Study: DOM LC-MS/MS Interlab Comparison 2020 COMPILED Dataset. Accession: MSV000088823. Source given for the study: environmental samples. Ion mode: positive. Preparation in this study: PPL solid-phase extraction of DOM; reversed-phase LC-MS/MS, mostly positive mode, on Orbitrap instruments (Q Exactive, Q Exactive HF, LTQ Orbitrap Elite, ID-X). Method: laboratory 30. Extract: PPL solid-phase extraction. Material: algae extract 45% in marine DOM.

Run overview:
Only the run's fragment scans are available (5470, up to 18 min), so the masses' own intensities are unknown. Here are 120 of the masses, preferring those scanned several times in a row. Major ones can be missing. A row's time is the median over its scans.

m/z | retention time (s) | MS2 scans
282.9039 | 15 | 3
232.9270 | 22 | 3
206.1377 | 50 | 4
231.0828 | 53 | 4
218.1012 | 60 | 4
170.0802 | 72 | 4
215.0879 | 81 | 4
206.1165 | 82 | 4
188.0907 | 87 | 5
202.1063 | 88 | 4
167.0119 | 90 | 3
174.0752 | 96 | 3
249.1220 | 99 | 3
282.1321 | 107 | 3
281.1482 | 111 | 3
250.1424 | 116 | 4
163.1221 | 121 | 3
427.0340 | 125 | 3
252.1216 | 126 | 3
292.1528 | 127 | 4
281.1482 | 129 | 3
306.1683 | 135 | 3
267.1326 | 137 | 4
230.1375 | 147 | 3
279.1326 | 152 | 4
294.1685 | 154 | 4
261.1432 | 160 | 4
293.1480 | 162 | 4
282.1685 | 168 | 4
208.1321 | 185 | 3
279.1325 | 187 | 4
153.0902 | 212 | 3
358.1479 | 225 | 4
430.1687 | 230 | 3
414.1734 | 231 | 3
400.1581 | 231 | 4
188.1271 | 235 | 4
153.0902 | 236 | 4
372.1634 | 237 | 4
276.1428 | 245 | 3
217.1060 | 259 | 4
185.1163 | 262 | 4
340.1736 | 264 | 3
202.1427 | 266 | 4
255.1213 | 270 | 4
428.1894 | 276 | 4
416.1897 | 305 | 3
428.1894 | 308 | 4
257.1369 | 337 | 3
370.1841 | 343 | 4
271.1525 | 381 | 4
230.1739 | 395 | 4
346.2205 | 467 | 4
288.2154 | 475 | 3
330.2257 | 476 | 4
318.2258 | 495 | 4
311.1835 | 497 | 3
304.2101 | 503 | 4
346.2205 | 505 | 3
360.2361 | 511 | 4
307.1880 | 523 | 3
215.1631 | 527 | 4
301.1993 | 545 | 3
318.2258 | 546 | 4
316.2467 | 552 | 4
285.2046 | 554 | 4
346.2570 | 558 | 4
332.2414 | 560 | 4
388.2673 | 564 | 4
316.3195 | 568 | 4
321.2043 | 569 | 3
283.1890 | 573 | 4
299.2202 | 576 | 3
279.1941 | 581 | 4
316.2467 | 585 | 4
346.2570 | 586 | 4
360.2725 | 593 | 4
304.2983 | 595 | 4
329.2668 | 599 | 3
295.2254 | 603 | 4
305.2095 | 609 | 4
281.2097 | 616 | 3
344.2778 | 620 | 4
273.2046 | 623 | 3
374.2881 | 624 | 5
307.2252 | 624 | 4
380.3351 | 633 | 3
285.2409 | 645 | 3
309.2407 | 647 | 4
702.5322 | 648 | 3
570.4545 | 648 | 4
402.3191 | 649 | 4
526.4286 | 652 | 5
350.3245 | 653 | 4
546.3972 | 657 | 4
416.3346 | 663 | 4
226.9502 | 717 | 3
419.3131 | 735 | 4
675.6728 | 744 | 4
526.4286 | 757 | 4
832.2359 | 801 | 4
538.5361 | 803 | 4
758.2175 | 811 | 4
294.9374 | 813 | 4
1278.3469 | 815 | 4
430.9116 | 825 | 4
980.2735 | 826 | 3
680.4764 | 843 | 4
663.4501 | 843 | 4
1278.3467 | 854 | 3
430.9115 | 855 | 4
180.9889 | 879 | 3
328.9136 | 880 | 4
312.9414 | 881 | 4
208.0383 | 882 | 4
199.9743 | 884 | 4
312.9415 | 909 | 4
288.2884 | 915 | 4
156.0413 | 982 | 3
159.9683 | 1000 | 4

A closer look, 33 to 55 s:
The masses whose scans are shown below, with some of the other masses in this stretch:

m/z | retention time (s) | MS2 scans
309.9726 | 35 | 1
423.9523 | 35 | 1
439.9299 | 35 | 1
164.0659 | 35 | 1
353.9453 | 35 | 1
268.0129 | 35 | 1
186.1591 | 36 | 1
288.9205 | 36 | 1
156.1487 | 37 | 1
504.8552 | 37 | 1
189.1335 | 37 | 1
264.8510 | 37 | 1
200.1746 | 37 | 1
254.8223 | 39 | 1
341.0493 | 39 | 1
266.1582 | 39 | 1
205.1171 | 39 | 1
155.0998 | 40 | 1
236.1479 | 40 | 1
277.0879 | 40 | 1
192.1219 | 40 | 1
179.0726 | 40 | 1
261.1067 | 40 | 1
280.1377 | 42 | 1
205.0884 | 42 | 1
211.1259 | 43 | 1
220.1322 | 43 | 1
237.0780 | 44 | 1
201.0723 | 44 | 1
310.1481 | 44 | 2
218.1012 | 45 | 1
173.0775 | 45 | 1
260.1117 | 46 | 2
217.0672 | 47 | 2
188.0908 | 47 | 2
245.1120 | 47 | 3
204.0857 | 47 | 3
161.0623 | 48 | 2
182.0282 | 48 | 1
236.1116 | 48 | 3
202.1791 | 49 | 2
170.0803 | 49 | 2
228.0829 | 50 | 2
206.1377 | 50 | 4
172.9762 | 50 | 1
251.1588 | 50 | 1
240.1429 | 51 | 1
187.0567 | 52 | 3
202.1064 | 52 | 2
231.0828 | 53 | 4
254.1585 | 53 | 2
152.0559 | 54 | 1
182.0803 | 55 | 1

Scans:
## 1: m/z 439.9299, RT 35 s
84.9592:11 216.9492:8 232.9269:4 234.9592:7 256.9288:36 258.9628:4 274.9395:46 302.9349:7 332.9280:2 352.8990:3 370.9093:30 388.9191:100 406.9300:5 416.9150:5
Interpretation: Likely inorganic or metal-containing ion. Estimated probability 0.80.

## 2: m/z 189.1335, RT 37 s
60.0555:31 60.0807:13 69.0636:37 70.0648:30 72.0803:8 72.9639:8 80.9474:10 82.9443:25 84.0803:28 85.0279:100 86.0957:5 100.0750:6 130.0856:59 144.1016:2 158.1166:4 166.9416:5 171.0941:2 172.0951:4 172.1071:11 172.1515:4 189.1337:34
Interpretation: C7H17N4O2+; most likely C7H16N4O2 as [M+H]+. No structure assigned. Estimated probability 0.86.
Peaks:
  189.1337 precursor
  172.1071 C7H14N3O2+ (loss of NH3)
  130.0856 C6H12NO2+ (loss of CH5N3)
  100.0750 C5H10NO+ (loss of C2H7N3O)
  86.0957 C5H12N+
  85.0279 C4H5O2+
  84.0803 C5H10N+
  72.0803 C4H10N+
  70.0648 C4H8N+
  60.0807 C3H10N+

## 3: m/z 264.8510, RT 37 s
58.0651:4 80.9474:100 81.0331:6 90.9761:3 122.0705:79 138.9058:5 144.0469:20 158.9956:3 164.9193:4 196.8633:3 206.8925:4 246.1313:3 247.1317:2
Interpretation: Formula: undetermined. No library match.

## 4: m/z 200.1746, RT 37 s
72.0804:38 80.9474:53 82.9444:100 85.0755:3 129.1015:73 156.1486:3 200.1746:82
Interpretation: Ion formula C10H22N3O+; adduct and structure open. A better scan would help confirm this.

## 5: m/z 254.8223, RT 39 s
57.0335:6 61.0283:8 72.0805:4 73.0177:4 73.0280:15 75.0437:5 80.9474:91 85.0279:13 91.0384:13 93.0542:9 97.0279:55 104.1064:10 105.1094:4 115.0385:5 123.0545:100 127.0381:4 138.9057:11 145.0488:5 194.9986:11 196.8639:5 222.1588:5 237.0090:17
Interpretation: Likely salt cluster ion: Cl4Na5+. A better scan would help confirm this. Estimated probability 0.94.

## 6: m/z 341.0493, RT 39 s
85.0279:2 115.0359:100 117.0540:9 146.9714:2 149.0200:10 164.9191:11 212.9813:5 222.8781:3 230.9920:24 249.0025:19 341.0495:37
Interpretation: Tentatively O=S(=O)(O)CC1OC(OCC(O)CO)C(O)C(O)C1O or a related isomer (C9H18O10S, [M+Na]+). Estimated probability 0.61. Likely class: Glycerolipids.
Peaks:
  341.0495 precursor
  249.0025 C6H10NaO7S+ (loss of C3H8O3)
  117.0540 C5H9O3+
  115.0359 C3H8NaO3+

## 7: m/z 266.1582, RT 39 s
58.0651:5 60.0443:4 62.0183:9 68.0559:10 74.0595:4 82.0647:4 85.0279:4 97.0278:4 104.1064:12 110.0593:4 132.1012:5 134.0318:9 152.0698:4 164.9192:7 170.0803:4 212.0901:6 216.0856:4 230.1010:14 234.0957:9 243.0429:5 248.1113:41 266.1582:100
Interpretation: C11H24NO6+; most likely C11H24NO6 as [M]+. No structure assigned.

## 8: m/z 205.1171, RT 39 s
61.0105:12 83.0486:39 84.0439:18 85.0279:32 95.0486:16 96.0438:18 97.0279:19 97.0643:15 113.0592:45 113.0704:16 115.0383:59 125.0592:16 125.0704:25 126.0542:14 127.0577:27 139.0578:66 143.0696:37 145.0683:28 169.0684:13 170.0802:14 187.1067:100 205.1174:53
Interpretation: Tentative composition C8H17N2O4+. Estimated probability 0.82.
Peaks:
  205.1174 precursor
  187.1067 C8H15N2O3+ (loss of H2O)
  170.0802 C8H12NO3+ (loss of H2O + NH3)
  143.0696 C7H11O3+ (loss of CH6N2O)
  126.0542 C6H8NO2+
  125.0704 C6H9N2O+
  125.0592 C7H9O2+
  115.0383 C5H7O3+ (loss of C3H10N2O)
  113.0704 C5H9N2O+ (loss of C3H8O3)
  113.0592 C6H9O2+ (loss of C2H8N2O2)
  97.0643 C6H9O+
  97.0279 C5H5O2+
  96.0438 C5H6NO+
  95.0486 C6H7O+
  85.0279 C4H5O2+
  84.0439 C4H6NO+
  83.0486 C5H7O+

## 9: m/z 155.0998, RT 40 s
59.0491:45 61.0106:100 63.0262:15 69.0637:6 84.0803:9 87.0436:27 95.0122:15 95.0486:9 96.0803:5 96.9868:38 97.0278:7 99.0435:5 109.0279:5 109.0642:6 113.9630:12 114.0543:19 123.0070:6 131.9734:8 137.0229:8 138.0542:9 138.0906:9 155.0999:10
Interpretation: Formula: undetermined. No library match.

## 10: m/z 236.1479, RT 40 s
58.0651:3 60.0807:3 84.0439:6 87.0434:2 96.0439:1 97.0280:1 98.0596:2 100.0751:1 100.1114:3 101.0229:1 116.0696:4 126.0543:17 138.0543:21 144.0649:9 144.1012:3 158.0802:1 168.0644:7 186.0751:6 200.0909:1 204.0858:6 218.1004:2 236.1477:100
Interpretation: Tentative composition C10H22NO5+. This spectrum alone may not be enough to confirm it. Estimated probability 0.71.
Peaks:
  236.1477 precursor
  158.0802 C7H12NO3+
  144.1012 C7H14NO2+ (loss of C3H8O3)
  138.0543 C7H8NO2+
  126.0543 C6H8NO2+
  116.0696 C5H10NO2+
  101.0229 C4H5O3+
  100.1114 C6H14N+
  100.0751 C5H10NO+
  98.0596 C5H8NO+
  97.0280 C5H5O2+
  96.0439 C5H6NO+
  87.0434 C4H7O2+
  84.0439 C4H6NO+
  60.0807 C3H10N+
  58.0651 C3H8N+

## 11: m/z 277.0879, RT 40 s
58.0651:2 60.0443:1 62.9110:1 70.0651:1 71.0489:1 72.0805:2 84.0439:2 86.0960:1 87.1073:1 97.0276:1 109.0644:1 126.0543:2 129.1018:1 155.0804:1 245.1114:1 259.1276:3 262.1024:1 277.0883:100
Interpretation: Fragments with one fitting formula: 155.0804 C7H11N2O2+, 109.0644 C7H9O+, 97.0276 C5H5O2+, 72.0805 C4H10N+, 71.0489 C4H7O+, 70.0651 C4H8N+, 60.0443 C2H6NO+, 58.0651 C3H8N+. Commonly read as 70.0651 (proline immonium), though other structures fit. Formula: undetermined. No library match.

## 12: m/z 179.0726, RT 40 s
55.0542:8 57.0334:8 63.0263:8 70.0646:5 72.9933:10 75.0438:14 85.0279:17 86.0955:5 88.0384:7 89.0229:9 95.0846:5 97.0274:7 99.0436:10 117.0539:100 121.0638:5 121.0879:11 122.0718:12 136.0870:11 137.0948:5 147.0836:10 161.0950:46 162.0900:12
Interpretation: C7H15O3S+; most likely C7H15O3S as [M]+. No structure assigned. Estimated probability 0.86.
Structure candidates for C7H15O3S [M]+, most likely first:
  (4-carboxy-3-hydroxybutyl)-dimethylsulfanium, C[S+](C)CCC(O)CC(=O)O, p=10%
  COC(=O)C(O)CC[S+](C)C (in silico), p=7%
  COC(=O)CC(O)C[S+](C)C (in silico), p=4%
  something else, p=79%
Peaks:
  117.0539 C5H9O3+ (loss of C2H6S)
  99.0436 C5H7O2+
  97.0274 C5H5O2+
  95.0846 C7H11+
  89.0229 C3H5O3+ (loss of C4H10S)
  85.0279 C4H5O2+
  75.0438 C3H7O2+
  63.0263 C2H7S+
  57.0334 C3H5O+
  55.0542 C4H7+

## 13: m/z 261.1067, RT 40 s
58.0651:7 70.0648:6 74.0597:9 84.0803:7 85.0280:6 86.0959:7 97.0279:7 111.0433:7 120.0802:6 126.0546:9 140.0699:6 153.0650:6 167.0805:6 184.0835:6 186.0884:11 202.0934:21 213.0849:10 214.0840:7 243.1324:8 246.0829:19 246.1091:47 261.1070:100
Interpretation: C10H17N2O6+; most likely C10H16N2O6 as [M+H]+. No structure assigned. Estimated probability 0.89. Likely class: Carboxylic acids and derivatives. A better scan would help confirm this.
Structure candidates for C10H16N2O6 [M+H]+, most likely first:
  COC1=C(N)CC(O)(CO)C(O)C1=NCC(=O)O (in silico), p=10%
  COC1=C(N)C(O)C(O)(CO)CC1=NCC(=O)O (in silico), p=6%
  something else, p=84%
Peaks:
  261.1070 precursor
  246.0829 C9H14N2O6+•
  213.0849 C9H13N2O4+ (loss of CH4O2)
  184.0835 C8H12N2O3+•
  167.0805 C8H11N2O2+ (loss of C2H6O4)
  153.0650 C7H9N2O2+
  140.0699 C7H10NO2+
  126.0546 C6H8NO2+
  120.0802 C8H10N+
  111.0433 C6H7O2+
  97.0279 C5H5O2+
  86.0959 C5H12N+
  85.0280 C4H5O2+
  84.0803 C5H10N+
  74.0597 C3H8NO+
  70.0648 C4H8N+
  58.0651 C3H8N+

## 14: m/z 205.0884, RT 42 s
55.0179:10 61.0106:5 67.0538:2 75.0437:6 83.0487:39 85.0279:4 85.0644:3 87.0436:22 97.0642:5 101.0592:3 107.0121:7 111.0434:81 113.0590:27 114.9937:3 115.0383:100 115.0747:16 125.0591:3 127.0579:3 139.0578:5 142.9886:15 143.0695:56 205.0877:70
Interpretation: Tentative composition C9H17O3S+. Estimated probability 0.60.
Structure candidates for C9H17O3S [M]+, most likely first:
  COC(=O)CCC(=O)CC[S+](C)C (in silico), p=14%
  something else, p=86%
Peaks:
  205.0877 precursor
  143.0695 C7H11O3+ (loss of C2H6S)
  139.0578 C8H11S+
  115.0747 C6H11O2+ (loss of C3H6OS)
  115.0383 C5H7O3+ (loss of C4H10S)
  113.0590 C6H9O2+ (loss of C3H8OS)
  111.0434 C6H7O2+
  97.0642 C6H9O+
  87.0436 C4H7O2+
  85.0279 C4H5O2+
  83.0487 C5H7O+
  75.0437 C3H7O2+
  61.0106 C2H5S+
  55.0179 C3H3O+

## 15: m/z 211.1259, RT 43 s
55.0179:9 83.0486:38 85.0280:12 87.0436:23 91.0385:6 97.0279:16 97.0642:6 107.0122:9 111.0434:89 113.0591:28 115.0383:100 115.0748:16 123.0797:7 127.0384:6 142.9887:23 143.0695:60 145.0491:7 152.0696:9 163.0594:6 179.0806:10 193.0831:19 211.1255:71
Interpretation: Formula: undetermined. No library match.

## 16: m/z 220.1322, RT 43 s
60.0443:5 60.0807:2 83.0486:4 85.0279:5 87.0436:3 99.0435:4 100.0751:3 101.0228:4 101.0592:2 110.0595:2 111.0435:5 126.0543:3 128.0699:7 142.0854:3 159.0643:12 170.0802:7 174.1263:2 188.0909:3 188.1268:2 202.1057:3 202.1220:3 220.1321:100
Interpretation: Tentative composition C13H18NO2+. Estimated probability 0.90.
Peaks:
  220.1321 precursor
  202.1220 C13H16NO+ (loss of H2O)
  174.1263 C12H16N+ (loss of CH2O2)
  142.0854 C7H12NO2+ (loss of C6H6)
  128.0699 C6H10NO2+ (loss of C7H8)
  126.0543 C6H8NO2+ (loss of C7H10)
  111.0435 C6H7O2+
  110.0595 C6H8NO+
  101.0592 C5H9O2+
  100.0751 C5H10NO+
  99.0435 C5H7O2+
  87.0436 C4H7O2+
  85.0279 C4H5O2+
  83.0486 C5H7O+
  60.0807 C3H10N+
  60.0443 C2H6NO+

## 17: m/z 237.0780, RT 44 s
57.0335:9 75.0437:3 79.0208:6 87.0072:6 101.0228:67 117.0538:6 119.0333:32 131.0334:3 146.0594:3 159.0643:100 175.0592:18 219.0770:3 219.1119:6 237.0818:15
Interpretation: Candidate ion formulas, none certain: C9H17O5S+, score 0.82. Top candidate: [M+H]+ of C9H16O5S. Assuming C9H17O5S+: fragments: 175.0592 C7H11O5+, 159.0643 C7H11O4+, 119.0333 C4H7O4+, 117.0538 C5H9O3+, 101.0228 C4H5O3+, 87.0072 C3H3O3+, 79.0208 C2H7OS+, 57.0335 C3H5O+. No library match.

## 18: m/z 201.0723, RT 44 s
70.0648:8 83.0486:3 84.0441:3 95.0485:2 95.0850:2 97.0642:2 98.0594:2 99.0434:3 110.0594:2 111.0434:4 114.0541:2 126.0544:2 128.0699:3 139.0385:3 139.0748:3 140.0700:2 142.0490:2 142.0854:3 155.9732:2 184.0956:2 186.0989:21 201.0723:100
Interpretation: Fragments with one fitting formula: 142.0490 C6H8NO3+, 128.0699 C6H10NO2+, 126.0544 C6H8NO2+, 110.0594 C6H8NO+, 98.0594 C5H8NO+. Formula: undetermined. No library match.

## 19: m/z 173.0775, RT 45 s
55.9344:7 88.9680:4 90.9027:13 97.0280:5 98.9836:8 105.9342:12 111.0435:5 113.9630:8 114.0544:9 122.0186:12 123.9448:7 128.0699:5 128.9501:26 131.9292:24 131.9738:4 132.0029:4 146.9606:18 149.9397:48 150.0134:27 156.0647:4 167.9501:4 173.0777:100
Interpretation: Tentative composition C6H14NaO4+. Some main peaks are unassigned, so the spectrum may be mixed.

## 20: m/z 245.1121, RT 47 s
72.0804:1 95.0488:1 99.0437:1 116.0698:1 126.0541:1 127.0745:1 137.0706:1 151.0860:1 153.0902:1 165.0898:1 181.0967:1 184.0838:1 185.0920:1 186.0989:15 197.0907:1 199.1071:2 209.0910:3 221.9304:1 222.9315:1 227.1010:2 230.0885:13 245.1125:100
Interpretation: Likely Palythine, COC1=C(NCC(=O)O)CC(O)(CO)CC1=N (C10H16N2O5, [M+H]+). Estimated probability 0.77. Likely class: Carboxylic acids and derivatives.
Structure candidates for C10H16N2O5 [M+H]+, most likely first:
  Palythine, COC1=C(NCC(=O)O)CC(O)(CO)CC1=N, p=77%
  something else, p=23%
Peaks:
  245.1125 precursor
  230.0885 C9H14N2O5+•
  227.1010 C10H15N2O4+ (loss of H2O)
  209.0910 C10H13N2O3+ (loss of 2 H2O)
  199.1071 C9H15N2O3+ (loss of CH2O2)
  197.0907 C9H13N2O3+ (loss of CH4O2)
  185.0920 C8H13N2O3+ from *NC1=C(OC)C(=N)CC(O)(CO)C1
  181.0967 C9H13N2O2+ (loss of CH2O2 + H2O)
  153.0902 C9H13O2+ (loss of CH4N2O3)
  151.0860 C8H11N2O+ (loss of C2H6O4)
  137.0706 C7H9N2O+
  127.0745 C7H11O2+
  126.0541 C6H8NO2+
  116.0698 C5H10NO2+
  95.0488 C6H7O+
  72.0804 C4H10N+

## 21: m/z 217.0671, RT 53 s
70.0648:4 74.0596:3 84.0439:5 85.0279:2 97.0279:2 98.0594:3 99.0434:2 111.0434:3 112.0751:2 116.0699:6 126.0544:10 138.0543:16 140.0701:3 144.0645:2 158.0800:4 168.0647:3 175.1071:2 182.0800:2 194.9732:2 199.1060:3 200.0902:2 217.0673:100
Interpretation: Fragments with one fitting formula: 144.0645 C6H10NO3+, 140.0701 C7H10NO2+, 138.0543 C7H8NO2+, 126.0544 C6H8NO2+, 112.0751 C6H10NO+, 98.0594 C5H8NO+, 84.0439 C4H6NO+. Commonly read as 84.0439 (glutamate or glutamine fragment), though other structures fit. Formula: undetermined. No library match.

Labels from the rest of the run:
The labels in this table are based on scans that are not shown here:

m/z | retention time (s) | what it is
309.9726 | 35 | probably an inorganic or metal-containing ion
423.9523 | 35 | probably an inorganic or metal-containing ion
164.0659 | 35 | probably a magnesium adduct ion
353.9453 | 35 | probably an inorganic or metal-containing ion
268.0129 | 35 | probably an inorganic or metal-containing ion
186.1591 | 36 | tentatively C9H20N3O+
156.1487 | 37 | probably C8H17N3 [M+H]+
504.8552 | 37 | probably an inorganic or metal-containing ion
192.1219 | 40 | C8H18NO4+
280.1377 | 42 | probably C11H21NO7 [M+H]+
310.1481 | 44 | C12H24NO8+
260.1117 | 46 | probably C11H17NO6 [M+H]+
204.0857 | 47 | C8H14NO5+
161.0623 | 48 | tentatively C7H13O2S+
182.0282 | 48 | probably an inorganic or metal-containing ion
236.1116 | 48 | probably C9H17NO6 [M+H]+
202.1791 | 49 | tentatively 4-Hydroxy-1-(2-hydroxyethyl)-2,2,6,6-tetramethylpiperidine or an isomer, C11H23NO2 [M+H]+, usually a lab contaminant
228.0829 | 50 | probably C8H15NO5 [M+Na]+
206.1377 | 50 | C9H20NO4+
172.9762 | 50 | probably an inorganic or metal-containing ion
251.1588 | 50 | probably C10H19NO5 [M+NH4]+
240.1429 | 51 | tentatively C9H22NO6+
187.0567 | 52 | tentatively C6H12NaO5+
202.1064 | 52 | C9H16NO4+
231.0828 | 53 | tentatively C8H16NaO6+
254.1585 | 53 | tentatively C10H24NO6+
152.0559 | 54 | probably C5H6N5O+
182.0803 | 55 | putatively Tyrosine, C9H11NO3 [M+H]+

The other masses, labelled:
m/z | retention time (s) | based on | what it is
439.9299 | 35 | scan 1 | probably an inorganic or metal-containing ion
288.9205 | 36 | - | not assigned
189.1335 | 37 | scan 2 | probably C7H16N4O2 [M+H]+
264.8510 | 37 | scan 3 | not assigned
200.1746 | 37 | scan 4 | probably C10H22N3O+
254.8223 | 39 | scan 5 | probably a salt cluster ion
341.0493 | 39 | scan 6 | tentatively O=S(=O)(O)CC1OC(OCC(O)CO)C(O)C(O)C1O or an isomer, C9H18O10S [M+Na]+
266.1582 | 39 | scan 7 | probably C11H24NO6 [M]+
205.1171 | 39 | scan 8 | tentatively C8H17N2O4+
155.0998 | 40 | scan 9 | not assigned
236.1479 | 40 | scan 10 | tentatively C10H22NO5+
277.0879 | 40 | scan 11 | not assigned
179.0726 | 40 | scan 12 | probably C7H15O3S [M]+
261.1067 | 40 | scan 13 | probably C10H16N2O6 [M+H]+
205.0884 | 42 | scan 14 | tentatively C9H17O3S+
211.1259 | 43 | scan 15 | not assigned
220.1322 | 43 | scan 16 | tentatively C13H18NO2+
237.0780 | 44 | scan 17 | not assigned
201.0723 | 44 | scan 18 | not assigned
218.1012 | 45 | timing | probably [M+H-H2O]+ of the molecule that gives 236.1116 (C9H17NO6)
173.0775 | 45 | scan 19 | tentatively C6H14NaO4+ (the spectrum may be mixed)
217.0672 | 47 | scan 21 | not assigned
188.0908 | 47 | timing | probably [M+H-H2O]+ of the molecule that gives 228.0829 (C8H15NO5)
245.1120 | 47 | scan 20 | likely Palythine, C10H16N2O5 [M+H]+
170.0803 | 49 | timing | probably [M+H-2H2O]+ of the molecule that gives 228.0829 (C8H15NO5)

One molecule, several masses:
- At 48 s, 2 masses probably come from one molecule, C9H17NO6: 236.1116 [M+H]+ and 218.1012 [M+H-H2O]+.
- At 50 s, 3 masses probably come from one molecule, C8H15NO5: 228.0829 [M+Na]+, 188.0908 [M+H-H2O]+ and 170.0803 [M+H-2H2O]+.